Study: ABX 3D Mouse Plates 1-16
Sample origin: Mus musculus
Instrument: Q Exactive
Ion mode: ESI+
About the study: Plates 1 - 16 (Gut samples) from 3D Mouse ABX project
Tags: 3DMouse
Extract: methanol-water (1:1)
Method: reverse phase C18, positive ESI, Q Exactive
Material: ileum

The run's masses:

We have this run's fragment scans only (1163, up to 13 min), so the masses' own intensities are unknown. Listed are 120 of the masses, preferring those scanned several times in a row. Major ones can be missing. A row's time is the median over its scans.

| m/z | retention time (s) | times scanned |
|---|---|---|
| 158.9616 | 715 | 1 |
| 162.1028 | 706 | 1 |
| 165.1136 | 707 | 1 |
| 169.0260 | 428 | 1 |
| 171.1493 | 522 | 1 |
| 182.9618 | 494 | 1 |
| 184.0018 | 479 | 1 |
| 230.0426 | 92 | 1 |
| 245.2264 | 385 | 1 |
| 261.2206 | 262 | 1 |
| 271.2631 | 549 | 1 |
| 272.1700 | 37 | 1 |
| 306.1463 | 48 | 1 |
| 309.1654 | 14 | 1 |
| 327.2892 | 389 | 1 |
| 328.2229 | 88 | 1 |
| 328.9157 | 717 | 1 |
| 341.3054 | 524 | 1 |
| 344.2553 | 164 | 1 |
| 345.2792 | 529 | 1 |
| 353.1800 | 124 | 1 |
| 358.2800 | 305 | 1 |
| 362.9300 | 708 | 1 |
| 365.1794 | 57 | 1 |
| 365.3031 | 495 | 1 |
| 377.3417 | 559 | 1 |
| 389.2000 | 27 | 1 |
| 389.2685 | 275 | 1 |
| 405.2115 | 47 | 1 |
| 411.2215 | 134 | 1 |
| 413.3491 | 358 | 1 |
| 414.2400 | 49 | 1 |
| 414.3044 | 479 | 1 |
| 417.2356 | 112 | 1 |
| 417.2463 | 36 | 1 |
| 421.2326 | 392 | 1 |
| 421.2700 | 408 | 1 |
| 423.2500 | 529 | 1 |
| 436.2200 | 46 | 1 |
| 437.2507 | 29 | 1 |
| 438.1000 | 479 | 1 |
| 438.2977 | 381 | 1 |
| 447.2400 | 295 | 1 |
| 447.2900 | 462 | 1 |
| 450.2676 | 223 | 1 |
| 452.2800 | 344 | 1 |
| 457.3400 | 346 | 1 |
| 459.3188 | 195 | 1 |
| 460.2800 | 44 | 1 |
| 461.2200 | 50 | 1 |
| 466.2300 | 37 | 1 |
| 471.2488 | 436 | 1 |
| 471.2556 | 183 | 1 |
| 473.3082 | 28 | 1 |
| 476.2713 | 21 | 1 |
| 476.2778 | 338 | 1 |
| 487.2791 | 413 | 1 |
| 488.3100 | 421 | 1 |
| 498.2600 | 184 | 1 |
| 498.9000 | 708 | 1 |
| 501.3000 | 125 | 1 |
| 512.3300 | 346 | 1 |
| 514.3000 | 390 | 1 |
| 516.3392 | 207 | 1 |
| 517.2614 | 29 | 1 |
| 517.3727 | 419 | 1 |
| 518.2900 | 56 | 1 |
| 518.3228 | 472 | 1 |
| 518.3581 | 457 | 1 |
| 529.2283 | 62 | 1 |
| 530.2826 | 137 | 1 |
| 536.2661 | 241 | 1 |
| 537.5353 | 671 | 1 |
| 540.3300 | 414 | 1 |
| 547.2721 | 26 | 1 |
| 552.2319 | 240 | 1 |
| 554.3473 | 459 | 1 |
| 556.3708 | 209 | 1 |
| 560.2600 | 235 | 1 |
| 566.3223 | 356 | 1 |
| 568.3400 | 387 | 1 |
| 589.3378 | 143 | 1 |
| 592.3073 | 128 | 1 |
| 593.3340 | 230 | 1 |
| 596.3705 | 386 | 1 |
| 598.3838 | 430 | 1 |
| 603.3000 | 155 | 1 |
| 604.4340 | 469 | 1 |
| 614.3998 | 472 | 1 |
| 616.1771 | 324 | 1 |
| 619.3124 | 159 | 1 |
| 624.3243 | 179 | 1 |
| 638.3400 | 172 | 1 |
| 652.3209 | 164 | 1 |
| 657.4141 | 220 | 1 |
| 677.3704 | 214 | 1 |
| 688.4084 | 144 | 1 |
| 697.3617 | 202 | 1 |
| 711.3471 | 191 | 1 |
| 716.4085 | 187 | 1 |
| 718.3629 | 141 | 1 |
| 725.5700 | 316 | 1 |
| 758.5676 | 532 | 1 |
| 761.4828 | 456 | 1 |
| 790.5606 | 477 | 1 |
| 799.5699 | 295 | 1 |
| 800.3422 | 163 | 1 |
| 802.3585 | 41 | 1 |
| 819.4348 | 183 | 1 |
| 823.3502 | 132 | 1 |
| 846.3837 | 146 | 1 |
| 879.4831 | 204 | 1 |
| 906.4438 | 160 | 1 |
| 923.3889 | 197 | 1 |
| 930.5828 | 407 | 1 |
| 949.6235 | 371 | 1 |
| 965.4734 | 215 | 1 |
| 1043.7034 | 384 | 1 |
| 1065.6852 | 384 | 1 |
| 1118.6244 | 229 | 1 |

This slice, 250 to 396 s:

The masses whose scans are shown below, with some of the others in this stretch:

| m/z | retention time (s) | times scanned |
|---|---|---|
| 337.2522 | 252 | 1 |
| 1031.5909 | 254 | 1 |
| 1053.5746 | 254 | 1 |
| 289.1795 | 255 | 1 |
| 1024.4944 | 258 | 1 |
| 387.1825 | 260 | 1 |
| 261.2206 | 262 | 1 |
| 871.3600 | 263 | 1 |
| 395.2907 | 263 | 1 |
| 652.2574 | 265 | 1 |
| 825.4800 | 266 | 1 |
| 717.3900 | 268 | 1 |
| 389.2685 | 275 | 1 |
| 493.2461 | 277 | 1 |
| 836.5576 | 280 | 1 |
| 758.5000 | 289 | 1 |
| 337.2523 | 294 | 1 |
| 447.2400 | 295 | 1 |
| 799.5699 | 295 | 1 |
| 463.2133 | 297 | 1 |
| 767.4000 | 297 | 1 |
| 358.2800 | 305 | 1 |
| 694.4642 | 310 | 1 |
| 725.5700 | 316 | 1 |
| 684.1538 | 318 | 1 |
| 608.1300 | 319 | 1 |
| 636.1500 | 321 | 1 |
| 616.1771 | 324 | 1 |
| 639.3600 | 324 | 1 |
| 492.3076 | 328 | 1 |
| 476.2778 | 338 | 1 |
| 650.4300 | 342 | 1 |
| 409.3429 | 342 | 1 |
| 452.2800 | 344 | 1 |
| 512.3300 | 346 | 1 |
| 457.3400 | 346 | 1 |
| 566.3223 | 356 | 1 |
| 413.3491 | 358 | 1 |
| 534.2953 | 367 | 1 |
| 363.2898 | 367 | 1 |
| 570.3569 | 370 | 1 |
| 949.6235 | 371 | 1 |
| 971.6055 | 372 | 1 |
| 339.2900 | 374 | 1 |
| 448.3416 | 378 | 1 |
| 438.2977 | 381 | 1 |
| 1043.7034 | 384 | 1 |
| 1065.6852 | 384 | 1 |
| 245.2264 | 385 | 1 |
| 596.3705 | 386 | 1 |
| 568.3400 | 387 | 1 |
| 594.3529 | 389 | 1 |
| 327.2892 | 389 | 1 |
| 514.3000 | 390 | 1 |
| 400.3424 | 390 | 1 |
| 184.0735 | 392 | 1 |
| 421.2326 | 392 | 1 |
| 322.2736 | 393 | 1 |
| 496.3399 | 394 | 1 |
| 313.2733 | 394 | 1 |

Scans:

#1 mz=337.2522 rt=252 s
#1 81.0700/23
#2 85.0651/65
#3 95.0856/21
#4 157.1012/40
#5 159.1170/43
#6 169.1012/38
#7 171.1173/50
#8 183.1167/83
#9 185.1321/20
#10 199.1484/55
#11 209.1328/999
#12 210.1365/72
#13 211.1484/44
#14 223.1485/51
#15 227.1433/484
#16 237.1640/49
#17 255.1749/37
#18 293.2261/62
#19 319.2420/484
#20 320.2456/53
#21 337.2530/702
Tentative composition C24H33O+. Estimated probability 0.84.
Peak formulas, by exact mass: 85.0651 C5H9O+; 157.1012 C12H13+; 159.1170 C12H15+; 171.1173 C13H15+; 183.1167 C14H15+; 199.1484 C15H19+; 209.1328 C16H17+; 211.1484 C16H19+; 223.1485 C17H19+; 227.1433 C16H19O+; 237.1640 C18H21+; 293.2261 C22H29+ (C2H4O lost); 319.2420 C24H31+ (H2O lost); 337.2530 C24H33O+ precursor

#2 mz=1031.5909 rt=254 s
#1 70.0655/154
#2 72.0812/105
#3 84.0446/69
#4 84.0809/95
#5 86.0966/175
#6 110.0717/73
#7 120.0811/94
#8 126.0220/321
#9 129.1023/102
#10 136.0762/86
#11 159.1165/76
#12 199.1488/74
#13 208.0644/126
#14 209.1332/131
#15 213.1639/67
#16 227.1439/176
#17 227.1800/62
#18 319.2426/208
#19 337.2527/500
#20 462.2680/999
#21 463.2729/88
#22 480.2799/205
The ion is C52H91N2O14S2+. Estimated probability 1.00.
Peak formulas, by exact mass: 70.0655 C4H8N+; 72.0812 C4H10N+; 84.0446 C4H6NO+; 84.0809 C5H10N+; 86.0966 C5H12N+; 120.0811 C8H10N+; 126.0220 C2H8NO3S+; 136.0762 C8H10NO+; 159.1165 C12H15+; 199.1488 C15H19+; 208.0644 C7H14NO4S+; 209.1332 C16H17+; 213.1639 C16H21+; 227.1439 C16H19O+; 227.1800 C17H23+; 462.2680 C26H40NO4S+

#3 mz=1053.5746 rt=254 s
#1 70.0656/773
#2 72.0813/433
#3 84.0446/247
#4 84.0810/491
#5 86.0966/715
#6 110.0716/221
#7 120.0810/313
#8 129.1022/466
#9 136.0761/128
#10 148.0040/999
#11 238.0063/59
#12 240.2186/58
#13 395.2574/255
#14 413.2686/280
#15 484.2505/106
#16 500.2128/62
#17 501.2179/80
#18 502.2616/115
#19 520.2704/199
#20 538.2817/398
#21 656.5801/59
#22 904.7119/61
The ion is C52H90N2NaO14S2+. This ion alone may not settle the call. Estimated probability 0.97.
Peak formulas, by exact mass: 70.0656 C4H8N+; 72.0813 C4H10N+; 84.0446 C4H6NO+; 84.0810 C5H10N+; 86.0966 C5H12N+; 120.0810 C8H10N+; 136.0761 C8H10NO+

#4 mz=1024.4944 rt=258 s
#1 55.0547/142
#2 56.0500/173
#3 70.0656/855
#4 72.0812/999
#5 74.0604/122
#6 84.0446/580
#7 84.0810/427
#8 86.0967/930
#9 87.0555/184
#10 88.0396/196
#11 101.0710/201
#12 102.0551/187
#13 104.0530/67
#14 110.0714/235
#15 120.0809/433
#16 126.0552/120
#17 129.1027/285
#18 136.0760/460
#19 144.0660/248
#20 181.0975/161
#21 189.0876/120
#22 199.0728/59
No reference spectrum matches. No confident formula. By mass alone: 144.0660 C6H10NO3+, 136.0760 C8H10NO+, 126.0552 C6H8NO2+, 120.0809 C8H10N+, 110.0714 C5H8N3+, 102.0551 C4H8NO2+, 101.0710 C4H9N2O+, 88.0396 C3H6NO2+, 87.0555 C3H7N2O+, 86.0967 C5H12N+, 84.0810 C5H10N+, 84.0446 C4H6NO+, 74.0604 C3H8NO+, 72.0812 C4H10N+, 70.0656 C4H8N+, 56.0500 C3H6N+, 55.0547 C4H7+.

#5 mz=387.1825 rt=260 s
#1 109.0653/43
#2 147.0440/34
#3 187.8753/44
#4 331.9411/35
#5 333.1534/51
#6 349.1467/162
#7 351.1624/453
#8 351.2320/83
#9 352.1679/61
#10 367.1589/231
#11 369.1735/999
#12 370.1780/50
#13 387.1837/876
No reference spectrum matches. Candidate ion formulas, none certain: C20H24FN4O3+, score 0.82; C22H28ClN2O2+, score 0.13. The first would be C20H23FN4O3 as [M+H]+. If C20H24FN4O3+: fragments: 369.1735 C20H22FN4O2+, 351.1624 C20H20FN4O+. Neutral losses: H2O to 369.1735, 2 H2O to 351.1624.

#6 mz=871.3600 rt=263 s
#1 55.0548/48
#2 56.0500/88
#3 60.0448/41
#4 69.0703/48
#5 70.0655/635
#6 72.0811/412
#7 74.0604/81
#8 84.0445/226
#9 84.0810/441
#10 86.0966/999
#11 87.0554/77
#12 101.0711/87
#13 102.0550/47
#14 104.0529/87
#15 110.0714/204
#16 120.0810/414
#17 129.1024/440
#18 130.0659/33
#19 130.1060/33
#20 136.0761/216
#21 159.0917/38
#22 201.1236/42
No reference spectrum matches. No confident formula. By mass alone: 136.0761 C8H10NO+, 120.0810 C8H10N+, 110.0714 C5H8N3+, 101.0711 C4H9N2O+, 87.0554 C3H7N2O+, 86.0966 C5H12N+, 84.0810 C5H10N+, 84.0445 C4H6NO+, 74.0604 C3H8NO+, 72.0811 C4H10N+, 70.0655 C4H8N+, 56.0500 C3H6N+.

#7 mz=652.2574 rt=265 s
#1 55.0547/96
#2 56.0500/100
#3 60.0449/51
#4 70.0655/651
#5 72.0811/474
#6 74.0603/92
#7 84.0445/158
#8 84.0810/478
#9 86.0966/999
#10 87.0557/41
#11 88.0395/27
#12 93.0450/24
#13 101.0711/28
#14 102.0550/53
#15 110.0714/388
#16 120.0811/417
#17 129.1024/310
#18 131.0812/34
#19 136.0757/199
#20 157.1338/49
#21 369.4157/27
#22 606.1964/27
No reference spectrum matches. Candidate ion formulas, none certain: C26H42N3O16+, score 0.13. By mass alone: 136.0757 C8H10NO+, 120.0811 C8H10N+, 110.0714 C5H8N3+, 102.0550 C4H8NO2+, 86.0966 C5H12N+, 84.0810 C5H10N+, 84.0445 C4H6NO+, 74.0603 C3H8NO+, 72.0811 C4H10N+, 70.0655 C4H8N+, 60.0449 C2H6NO+, 56.0500 C3H6N+, 55.0547 C4H7+.

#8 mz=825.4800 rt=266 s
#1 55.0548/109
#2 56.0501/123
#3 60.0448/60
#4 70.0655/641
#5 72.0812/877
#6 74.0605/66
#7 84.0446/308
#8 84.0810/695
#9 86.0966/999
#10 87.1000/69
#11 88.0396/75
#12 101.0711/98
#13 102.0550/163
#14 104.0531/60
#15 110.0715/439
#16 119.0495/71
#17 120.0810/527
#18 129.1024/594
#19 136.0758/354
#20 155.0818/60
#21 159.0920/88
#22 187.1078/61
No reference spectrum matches. No confident formula. By mass alone: 159.0920 C10H11N2+, 155.0818 C7H11N2O2+, 136.0758 C8H10NO+, 120.0810 C8H10N+, 110.0715 C5H8N3+, 102.0550 C4H8NO2+, 101.0711 C4H9N2O+, 88.0396 C3H6NO2+, 86.0966 C5H12N+, 84.0810 C5H10N+, 84.0446 C4H6NO+, 74.0605 C3H8NO+, 72.0812 C4H10N+, 70.0655 C4H8N+, 60.0448 C2H6NO+, 56.0501 C3H6N+, 55.0548 C4H7+.

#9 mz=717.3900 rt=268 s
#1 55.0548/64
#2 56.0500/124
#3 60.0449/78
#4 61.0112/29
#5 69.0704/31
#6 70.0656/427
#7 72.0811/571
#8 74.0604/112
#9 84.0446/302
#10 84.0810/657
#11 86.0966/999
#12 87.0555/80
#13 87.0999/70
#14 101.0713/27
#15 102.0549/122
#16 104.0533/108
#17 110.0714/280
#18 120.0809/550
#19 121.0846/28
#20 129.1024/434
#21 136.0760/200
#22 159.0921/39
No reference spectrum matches. Candidate ion formulas, none certain: C45H53N2O6+, score 0.09. By mass alone: 136.0760 C8H10NO+, 120.0809 C8H10N+, 110.0714 C5H8N3+, 102.0549 C4H8NO2+, 87.0555 C3H7N2O+, 86.0966 C5H12N+, 84.0810 C5H10N+, 84.0446 C4H6NO+, 74.0604 C3H8NO+, 72.0811 C4H10N+, 70.0656 C4H8N+, 60.0449 C2H6NO+, 56.0500 C3H6N+, 55.0548 C4H7+.

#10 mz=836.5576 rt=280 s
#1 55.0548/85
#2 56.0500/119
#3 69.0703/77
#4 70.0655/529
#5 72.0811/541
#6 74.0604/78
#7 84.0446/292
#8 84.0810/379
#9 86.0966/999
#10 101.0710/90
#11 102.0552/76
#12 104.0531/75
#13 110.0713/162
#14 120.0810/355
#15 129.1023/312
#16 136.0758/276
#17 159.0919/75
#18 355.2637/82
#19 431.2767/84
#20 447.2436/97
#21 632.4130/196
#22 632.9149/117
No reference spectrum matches. No confident formula. By mass alone: 159.0919 C10H11N2+, 136.0758 C8H10NO+, 120.0810 C8H10N+, 110.0713 C5H8N3+, 102.0552 C4H8NO2+, 101.0710 C4H9N2O+, 86.0966 C5H12N+, 84.0810 C5H10N+, 84.0446 C4H6NO+, 74.0604 C3H8NO+, 72.0811 C4H10N+, 70.0655 C4H8N+, 69.0703 C5H9+, 56.0500 C3H6N+, 55.0548 C4H7+.

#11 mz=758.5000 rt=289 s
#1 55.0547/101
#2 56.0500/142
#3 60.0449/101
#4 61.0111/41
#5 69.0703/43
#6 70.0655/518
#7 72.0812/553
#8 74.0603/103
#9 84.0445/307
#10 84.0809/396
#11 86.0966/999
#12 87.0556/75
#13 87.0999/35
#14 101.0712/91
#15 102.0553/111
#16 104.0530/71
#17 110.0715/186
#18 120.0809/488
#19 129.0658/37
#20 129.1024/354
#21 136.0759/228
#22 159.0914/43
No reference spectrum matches. No confident formula. By mass alone: 136.0759 C8H10NO+, 120.0809 C8H10N+, 110.0715 C5H8N3+, 102.0553 C4H8NO2+, 101.0712 C4H9N2O+, 87.0556 C3H7N2O+, 86.0966 C5H12N+, 84.0809 C5H10N+, 84.0445 C4H6NO+, 74.0603 C3H8NO+, 72.0812 C4H10N+, 70.0655 C4H8N+, 60.0449 C2H6NO+, 56.0500 C3H6N+, 55.0547 C4H7+.

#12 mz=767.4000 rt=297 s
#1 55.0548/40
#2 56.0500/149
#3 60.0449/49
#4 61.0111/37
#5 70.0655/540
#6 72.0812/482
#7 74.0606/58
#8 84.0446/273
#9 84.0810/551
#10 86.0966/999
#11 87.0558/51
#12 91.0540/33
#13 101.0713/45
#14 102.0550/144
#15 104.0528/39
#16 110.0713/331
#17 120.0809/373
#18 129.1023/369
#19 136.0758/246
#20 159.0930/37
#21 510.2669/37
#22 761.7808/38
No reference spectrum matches. No confident formula. By mass alone: 136.0758 C8H10NO+, 120.0809 C8H10N+, 110.0713 C5H8N3+, 102.0550 C4H8NO2+, 87.0558 C3H7N2O+, 86.0966 C5H12N+, 84.0810 C5H10N+, 84.0446 C4H6NO+, 74.0606 C3H8NO+, 72.0812 C4H10N+, 70.0655 C4H8N+, 56.0500 C3H6N+.

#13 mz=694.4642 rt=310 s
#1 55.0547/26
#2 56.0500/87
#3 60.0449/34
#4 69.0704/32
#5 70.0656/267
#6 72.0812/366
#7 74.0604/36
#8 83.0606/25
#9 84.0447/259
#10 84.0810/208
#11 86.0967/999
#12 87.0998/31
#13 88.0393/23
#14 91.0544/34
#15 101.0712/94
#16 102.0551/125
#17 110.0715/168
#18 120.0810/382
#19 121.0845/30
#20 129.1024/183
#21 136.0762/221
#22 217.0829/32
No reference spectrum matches. Candidate ion formulas, none certain: C37H64N3O9+, score 0.65. If C37H64N3O9+: fragments: 136.0762 C8H10NO+, 120.0810 C8H10N+, 110.0715 C5H8N3+, 102.0551 C4H8NO2+, 101.0712 C4H9N2O+, 86.0967 C5H12N+, 84.0810 C5H10N+, 84.0447 C4H6NO+, 72.0812 C4H10N+, 70.0656 C4H8N+, 56.0500 C3H6N+.

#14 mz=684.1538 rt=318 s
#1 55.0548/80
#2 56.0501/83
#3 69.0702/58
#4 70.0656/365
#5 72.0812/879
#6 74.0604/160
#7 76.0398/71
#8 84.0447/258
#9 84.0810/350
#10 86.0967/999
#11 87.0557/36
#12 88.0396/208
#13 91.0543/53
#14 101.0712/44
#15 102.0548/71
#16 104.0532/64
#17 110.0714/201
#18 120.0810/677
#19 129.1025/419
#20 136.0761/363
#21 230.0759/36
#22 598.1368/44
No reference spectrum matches. No confident formula. By mass alone: 136.0761 C8H10NO+, 120.0810 C8H10N+, 110.0714 C5H8N3+, 102.0548 C4H8NO2+, 91.0543 C7H7+, 88.0396 C3H6NO2+, 86.0967 C5H12N+, 84.0810 C5H10N+, 84.0447 C4H6NO+, 76.0398 C2H6NO2+, 74.0604 C3H8NO+, 72.0812 C4H10N+, 70.0656 C4H8N+, 69.0702 C5H9+, 56.0501 C3H6N+, 55.0548 C4H7+.

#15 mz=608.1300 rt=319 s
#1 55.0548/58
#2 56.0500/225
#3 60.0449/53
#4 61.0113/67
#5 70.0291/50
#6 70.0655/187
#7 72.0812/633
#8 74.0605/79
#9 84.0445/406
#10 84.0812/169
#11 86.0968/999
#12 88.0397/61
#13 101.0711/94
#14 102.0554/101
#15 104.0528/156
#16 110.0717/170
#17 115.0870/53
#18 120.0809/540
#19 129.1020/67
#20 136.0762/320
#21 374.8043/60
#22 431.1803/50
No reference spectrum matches. No confident formula. By mass alone: 136.0762 C8H10NO+, 120.0809 C8H10N+, 115.0870 C5H11N2O+, 110.0717 C5H8N3+, 102.0554 C4H8NO2+, 101.0711 C4H9N2O+, 88.0397 C3H6NO2+, 86.0968 C5H12N+, 84.0812 C5H10N+, 84.0445 C4H6NO+, 74.0605 C3H8NO+, 72.0812 C4H10N+, 70.0655 C4H8N+, 70.0291 C3H4NO+, 60.0449 C2H6NO+, 56.0500 C3H6N+, 55.0548 C4H7+.

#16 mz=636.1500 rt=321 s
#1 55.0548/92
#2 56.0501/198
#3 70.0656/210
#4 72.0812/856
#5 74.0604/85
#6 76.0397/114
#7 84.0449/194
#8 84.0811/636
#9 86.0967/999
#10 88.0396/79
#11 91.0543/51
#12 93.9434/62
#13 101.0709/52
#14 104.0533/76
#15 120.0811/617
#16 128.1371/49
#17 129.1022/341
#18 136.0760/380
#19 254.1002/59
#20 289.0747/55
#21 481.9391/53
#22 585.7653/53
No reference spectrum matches. Candidate ion formulas, none certain: C27H30N3O13S+, score 0.28. By mass alone: 136.0760 C8H10NO+, 120.0811 C8H10N+, 101.0709 C4H9N2O+, 91.0543 C7H7+, 88.0396 C3H6NO2+, 86.0967 C5H12N+, 84.0811 C5H10N+, 84.0449 C4H6NO+, 76.0397 C2H6NO2+, 74.0604 C3H8NO+, 72.0812 C4H10N+, 70.0656 C4H8N+, 56.0501 C3H6N+, 55.0548 C4H7+.

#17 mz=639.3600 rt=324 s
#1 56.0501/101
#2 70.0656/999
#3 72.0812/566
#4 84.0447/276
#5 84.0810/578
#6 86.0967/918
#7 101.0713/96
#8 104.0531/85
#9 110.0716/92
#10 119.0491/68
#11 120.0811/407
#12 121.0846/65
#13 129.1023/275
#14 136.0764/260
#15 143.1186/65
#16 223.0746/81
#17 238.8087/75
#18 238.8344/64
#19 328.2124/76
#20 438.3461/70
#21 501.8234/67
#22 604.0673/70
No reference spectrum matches. No confident formula. By mass alone: 143.1186 C7H15N2O+, 136.0764 C8H10NO+, 120.0811 C8H10N+, 110.0716 C5H8N3+, 101.0713 C4H9N2O+, 86.0967 C5H12N+, 84.0810 C5H10N+, 84.0447 C4H6NO+, 72.0812 C4H10N+, 70.0656 C4H8N+, 56.0501 C3H6N+.

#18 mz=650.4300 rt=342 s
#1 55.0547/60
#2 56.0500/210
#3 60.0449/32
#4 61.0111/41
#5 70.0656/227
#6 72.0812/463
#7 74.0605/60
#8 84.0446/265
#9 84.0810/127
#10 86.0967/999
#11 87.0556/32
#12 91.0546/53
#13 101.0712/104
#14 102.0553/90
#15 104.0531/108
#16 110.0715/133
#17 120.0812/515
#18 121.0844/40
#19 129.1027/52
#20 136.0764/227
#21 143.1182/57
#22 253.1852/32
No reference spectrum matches. No confident formula. By mass alone: 143.1182 C7H15N2O+, 136.0764 C8H10NO+, 120.0812 C8H10N+, 110.0715 C5H8N3+, 102.0553 C4H8NO2+, 101.0712 C4H9N2O+, 91.0546 C7H7+, 86.0967 C5H12N+, 84.0810 C5H10N+, 84.0446 C4H6NO+, 74.0605 C3H8NO+, 72.0812 C4H10N+, 70.0656 C4H8N+, 56.0500 C3H6N+, 55.0547 C4H7+.

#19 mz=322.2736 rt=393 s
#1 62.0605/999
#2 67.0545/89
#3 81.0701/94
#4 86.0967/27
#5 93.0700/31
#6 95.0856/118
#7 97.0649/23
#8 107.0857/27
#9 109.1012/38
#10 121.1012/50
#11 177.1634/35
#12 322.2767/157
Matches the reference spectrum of NAE 18:3: C20H35NO2, ion [M+H]+.
Peak formulas, by exact mass: 62.0605 C2H8NO+; 67.0545 C5H7+; 81.0701 C6H9+; 93.0700 C7H9+; 95.0856 C7H11+; 107.0857 C8H11+; 109.1012 C8H13+; 121.1012 C9H13+; 322.2767 C20H36NO2+ precursor

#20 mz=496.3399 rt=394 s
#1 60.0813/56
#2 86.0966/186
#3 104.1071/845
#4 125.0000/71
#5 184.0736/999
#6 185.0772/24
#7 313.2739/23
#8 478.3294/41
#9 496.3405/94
Fragments are those of a lysophosphatidylcholine. Mass fits LPC 16:0, C24H50NO7P, as [M+H]+. The spectrum gives chain length, not branching or attachment site.
Peak formulas, by exact mass: 60.0813 C3H10N+; 86.0966 C5H12N+; 104.1071 C5H14NO+; 125.0000 C2H6O4P+; 184.0736 C5H15NO4P+; 478.3294 C24H49NO6P+ (H2O lost); 496.3405 C24H51NO7P+ precursor

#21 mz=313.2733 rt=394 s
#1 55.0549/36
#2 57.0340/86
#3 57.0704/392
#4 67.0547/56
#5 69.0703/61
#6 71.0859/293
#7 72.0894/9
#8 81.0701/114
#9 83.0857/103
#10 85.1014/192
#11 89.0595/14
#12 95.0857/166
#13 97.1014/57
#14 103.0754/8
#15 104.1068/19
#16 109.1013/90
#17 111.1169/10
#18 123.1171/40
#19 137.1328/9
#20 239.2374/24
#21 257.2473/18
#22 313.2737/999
The ion is C19H37O3+. May be an in-source fragment. Estimated probability 1.00.
Peak formulas, by exact mass: 55.0549 C4H7+; 57.0340 C3H5O+; 57.0704 C4H9+; 67.0547 C5H7+; 69.0703 C5H9+; 71.0859 C5H11+; 81.0701 C6H9+; 83.0857 C6H11+; 85.1014 C6H13+; 95.0857 C7H11+; 97.1014 C7H13+; 109.1013 C8H13+; 123.1171 C9H15+; 239.2374 C16H31O+ (C3H6O2 lost); 257.2473 C16H33O2+ (C3H4O lost); 313.2737 C19H37O3+ precursor

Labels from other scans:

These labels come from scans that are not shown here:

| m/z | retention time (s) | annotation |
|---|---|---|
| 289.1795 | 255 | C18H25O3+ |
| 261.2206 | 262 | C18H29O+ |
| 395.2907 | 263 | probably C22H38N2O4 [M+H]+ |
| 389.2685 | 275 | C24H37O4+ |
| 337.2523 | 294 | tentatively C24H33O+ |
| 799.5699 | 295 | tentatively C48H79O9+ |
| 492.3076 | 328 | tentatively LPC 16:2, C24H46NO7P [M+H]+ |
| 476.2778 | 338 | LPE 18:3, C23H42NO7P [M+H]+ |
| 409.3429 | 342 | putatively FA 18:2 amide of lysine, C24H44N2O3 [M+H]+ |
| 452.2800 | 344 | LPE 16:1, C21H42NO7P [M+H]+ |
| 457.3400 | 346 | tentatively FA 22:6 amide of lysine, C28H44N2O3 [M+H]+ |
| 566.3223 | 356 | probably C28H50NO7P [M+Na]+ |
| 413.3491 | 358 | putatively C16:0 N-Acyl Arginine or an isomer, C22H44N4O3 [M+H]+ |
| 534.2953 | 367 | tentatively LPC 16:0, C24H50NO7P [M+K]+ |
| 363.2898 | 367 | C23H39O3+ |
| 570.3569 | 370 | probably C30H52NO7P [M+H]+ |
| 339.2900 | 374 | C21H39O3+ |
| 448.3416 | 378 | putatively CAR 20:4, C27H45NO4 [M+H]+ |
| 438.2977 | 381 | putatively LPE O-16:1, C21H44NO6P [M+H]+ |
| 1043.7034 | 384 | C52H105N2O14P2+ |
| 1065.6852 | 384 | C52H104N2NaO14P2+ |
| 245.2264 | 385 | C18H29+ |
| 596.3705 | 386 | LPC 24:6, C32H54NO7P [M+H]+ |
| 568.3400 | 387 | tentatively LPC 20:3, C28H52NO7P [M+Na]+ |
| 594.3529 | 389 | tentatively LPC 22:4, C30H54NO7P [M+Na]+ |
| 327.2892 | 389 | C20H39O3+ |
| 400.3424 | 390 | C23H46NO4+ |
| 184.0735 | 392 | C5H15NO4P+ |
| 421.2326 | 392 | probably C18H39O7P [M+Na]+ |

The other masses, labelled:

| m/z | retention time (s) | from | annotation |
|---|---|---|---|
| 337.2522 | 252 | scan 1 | tentatively C24H33O+ |
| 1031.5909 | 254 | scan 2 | C52H91N2O14S2+ |
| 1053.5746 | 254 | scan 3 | probably C52H90N2NaO14S2+ |
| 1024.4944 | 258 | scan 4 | no label |
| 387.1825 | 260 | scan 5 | no label |
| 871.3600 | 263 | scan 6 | no label |
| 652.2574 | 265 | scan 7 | no label |
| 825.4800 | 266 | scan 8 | no label |
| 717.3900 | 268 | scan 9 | no label |
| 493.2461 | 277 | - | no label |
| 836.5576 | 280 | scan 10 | no label |
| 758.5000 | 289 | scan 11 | no label |
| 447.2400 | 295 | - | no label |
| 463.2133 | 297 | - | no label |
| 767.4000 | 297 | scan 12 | no label |
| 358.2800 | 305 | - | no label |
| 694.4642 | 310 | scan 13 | no label |
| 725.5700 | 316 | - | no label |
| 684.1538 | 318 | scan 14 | no label |
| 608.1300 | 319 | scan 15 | no label |
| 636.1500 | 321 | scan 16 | no label |
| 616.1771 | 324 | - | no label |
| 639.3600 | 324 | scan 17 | no label |
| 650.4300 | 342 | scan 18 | no label |
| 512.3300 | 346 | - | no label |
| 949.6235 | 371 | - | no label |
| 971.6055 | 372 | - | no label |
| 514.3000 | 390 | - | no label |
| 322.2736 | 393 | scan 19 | putatively NAE 18:3, C20H35NO2 [M+H]+ |
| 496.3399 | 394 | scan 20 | LPC 16:0, C24H50NO7P [M+H]+ |
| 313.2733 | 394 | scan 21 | C19H37O3+ |